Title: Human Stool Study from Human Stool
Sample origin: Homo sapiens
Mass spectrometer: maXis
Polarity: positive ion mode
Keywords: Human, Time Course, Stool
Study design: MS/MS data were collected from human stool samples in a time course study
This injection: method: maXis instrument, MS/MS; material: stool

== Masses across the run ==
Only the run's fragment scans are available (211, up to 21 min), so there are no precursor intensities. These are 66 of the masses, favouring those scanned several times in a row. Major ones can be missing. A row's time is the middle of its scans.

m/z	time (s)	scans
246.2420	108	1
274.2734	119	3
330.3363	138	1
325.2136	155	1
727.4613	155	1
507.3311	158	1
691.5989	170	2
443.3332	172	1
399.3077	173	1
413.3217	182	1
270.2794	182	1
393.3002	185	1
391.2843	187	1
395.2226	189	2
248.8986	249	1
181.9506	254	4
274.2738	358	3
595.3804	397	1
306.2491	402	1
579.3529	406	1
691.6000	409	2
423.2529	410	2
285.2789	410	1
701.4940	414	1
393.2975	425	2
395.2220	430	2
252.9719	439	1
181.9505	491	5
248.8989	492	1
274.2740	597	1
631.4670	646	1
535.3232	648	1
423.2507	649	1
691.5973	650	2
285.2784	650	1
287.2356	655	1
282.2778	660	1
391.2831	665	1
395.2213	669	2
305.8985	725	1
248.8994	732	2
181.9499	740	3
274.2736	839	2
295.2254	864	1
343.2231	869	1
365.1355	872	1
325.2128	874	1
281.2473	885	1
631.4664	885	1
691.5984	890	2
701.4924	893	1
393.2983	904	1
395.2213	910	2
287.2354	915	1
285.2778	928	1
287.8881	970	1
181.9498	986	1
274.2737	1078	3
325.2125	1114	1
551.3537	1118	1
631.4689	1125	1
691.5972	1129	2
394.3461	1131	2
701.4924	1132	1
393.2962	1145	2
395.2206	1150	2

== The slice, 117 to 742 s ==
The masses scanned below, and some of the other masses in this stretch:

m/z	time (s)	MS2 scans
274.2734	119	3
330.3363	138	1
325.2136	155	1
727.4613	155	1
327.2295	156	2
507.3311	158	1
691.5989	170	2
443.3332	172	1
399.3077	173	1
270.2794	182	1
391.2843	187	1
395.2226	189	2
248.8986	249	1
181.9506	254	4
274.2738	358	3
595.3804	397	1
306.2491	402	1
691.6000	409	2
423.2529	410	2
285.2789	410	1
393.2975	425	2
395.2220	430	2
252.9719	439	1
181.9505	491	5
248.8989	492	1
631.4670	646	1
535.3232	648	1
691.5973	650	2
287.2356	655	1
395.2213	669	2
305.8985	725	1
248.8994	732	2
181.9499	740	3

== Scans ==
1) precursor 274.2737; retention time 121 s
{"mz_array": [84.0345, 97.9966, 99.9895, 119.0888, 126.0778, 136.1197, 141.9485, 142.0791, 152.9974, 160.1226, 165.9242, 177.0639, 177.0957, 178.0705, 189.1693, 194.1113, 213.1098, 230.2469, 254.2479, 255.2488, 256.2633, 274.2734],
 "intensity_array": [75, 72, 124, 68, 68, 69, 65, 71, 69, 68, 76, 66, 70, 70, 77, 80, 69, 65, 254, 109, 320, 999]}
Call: Best ion formula, uncertain: C16H36NO2+.

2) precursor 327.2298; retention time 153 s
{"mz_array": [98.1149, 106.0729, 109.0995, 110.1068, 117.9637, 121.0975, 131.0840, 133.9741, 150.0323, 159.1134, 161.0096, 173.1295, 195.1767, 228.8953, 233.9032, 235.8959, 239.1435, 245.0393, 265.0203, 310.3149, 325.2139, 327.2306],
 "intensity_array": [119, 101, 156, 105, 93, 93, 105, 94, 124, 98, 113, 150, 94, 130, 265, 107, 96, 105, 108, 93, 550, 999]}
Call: Best ion formula, uncertain: C20H32NaO2+. Another ion of the same compound would help confirm this.

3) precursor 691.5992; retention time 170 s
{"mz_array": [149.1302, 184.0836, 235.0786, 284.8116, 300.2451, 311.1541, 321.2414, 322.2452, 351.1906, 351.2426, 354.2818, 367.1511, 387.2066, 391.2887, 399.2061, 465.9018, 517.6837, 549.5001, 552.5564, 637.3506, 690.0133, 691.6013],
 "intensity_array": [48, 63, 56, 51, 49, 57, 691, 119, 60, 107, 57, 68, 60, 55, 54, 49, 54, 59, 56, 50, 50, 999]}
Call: Best ion formula, uncertain: C45H80NaO3+.

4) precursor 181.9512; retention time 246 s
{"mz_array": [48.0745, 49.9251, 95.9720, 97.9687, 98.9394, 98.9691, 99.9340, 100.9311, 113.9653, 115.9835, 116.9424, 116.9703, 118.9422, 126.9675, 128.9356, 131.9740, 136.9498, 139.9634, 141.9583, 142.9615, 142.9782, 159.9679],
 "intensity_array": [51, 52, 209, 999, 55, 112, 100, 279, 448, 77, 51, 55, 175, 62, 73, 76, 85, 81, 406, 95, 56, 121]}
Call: Likely inorganic or metal-containing ion.

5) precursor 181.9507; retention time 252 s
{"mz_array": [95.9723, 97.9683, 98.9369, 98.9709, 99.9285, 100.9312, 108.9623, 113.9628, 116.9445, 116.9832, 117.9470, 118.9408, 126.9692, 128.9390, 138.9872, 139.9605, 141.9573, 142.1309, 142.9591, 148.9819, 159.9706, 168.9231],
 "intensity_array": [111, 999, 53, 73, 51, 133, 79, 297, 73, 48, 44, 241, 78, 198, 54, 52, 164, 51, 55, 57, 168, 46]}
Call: Likely inorganic or metal-containing ion.

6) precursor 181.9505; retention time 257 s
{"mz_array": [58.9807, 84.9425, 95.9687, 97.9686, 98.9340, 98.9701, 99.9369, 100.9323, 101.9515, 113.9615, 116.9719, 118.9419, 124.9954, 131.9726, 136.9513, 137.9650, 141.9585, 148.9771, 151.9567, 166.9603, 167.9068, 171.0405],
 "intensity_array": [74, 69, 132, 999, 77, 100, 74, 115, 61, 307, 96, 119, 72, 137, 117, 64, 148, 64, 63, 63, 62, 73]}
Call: Likely inorganic or metal-containing ion. A better scan would help confirm this.

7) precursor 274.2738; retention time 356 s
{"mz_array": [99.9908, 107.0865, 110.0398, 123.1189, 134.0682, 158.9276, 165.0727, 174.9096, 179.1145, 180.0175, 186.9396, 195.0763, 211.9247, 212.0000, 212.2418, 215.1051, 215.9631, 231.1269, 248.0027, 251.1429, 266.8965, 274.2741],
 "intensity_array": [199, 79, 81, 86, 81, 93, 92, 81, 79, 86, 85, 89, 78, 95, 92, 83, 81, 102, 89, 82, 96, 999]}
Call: Best ion formula, uncertain: C16H36NO2+.

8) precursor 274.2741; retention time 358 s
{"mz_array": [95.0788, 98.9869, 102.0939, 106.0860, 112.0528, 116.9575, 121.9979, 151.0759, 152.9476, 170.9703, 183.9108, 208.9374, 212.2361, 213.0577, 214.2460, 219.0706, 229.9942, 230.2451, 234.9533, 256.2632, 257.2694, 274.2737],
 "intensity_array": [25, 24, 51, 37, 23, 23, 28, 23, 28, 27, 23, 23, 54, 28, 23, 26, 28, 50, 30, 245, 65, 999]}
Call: Composition C16H36NO2+; not identified further.

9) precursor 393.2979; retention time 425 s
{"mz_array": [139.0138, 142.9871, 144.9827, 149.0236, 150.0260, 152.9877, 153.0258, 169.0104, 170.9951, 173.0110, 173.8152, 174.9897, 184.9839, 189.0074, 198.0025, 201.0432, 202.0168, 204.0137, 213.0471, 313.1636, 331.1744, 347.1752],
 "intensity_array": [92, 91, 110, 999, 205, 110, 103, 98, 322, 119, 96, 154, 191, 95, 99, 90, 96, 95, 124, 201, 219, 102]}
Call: Best ion formula, uncertain: C22H42NaO4+. A better scan would help confirm this. Some main peaks are unassigned, so the spectrum may be mixed.

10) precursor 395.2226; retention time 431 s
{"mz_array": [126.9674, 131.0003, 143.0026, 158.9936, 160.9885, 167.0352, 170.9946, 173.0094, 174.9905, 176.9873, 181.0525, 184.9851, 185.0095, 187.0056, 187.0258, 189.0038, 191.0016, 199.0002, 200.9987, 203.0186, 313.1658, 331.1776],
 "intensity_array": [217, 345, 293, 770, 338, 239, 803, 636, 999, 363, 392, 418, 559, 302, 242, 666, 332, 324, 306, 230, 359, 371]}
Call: Likely metal adduct ion. A better scan would help confirm this.

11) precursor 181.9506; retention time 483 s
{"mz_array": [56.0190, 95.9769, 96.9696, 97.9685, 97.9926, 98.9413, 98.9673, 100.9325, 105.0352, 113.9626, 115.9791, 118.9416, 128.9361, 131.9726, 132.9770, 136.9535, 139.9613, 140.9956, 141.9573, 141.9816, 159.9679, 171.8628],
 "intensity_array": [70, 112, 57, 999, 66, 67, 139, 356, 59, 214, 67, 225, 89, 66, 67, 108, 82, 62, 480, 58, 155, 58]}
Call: Likely inorganic or metal-containing ion.

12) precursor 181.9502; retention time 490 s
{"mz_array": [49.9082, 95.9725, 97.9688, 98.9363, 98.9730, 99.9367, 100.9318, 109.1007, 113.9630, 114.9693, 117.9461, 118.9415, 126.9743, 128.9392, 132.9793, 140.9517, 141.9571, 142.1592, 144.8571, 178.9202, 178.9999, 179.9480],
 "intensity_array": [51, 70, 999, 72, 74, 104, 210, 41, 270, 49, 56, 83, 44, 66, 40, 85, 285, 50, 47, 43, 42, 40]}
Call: Likely inorganic or metal-containing ion.

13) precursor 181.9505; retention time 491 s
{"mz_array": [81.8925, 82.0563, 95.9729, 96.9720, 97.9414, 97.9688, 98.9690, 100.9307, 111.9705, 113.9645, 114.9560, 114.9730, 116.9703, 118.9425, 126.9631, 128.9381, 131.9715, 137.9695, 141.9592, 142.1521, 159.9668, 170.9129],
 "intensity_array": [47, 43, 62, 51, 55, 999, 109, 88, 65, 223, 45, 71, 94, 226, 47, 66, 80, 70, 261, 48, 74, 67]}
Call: Likely inorganic or metal-containing ion.

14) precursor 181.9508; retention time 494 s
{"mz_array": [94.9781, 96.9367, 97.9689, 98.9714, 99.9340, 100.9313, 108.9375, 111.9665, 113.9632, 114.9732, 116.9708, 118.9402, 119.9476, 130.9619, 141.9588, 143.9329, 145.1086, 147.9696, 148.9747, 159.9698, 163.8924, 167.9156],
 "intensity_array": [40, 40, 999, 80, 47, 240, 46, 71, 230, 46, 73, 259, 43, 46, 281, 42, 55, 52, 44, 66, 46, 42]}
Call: Likely inorganic or metal-containing ion.

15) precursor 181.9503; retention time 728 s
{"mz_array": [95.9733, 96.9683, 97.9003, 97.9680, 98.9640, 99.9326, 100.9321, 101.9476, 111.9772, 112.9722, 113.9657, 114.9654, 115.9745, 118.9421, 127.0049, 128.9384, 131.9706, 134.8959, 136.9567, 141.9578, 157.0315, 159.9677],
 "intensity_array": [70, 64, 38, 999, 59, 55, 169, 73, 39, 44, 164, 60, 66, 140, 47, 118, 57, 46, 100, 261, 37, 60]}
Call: Likely inorganic or metal-containing ion.

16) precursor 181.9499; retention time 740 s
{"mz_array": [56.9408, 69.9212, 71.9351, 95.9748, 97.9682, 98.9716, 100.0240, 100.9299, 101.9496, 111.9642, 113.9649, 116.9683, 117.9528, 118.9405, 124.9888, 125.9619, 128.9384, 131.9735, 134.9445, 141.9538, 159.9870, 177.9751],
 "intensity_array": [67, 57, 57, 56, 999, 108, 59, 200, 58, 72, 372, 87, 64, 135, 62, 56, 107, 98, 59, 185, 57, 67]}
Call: Likely inorganic or metal-containing ion.

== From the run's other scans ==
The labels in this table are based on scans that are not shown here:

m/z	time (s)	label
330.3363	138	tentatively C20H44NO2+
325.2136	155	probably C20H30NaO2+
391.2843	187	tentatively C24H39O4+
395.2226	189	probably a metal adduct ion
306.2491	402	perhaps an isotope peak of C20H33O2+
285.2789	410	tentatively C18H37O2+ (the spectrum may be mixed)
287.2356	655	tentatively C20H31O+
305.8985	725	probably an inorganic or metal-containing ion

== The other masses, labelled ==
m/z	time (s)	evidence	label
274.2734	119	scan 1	tentatively C16H36NO2+
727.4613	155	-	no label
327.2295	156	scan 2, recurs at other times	tentatively C20H32NaO2+ (perhaps background, or a peak's tail)
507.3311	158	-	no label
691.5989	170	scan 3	tentatively C45H80NaO3+
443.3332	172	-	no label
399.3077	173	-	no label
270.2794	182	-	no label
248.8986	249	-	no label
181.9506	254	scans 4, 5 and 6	probably an inorganic or metal-containing ion
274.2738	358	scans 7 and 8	tentatively C16H36NO2+
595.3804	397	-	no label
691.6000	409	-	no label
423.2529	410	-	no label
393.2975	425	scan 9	tentatively C22H42NaO4+ (the spectrum may be mixed)
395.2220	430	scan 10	probably a metal adduct ion
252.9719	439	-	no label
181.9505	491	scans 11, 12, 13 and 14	probably an inorganic or metal-containing ion
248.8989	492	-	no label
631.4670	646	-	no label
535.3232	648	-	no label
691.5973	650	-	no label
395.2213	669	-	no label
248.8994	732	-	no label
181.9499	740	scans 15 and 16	probably an inorganic or metal-containing ion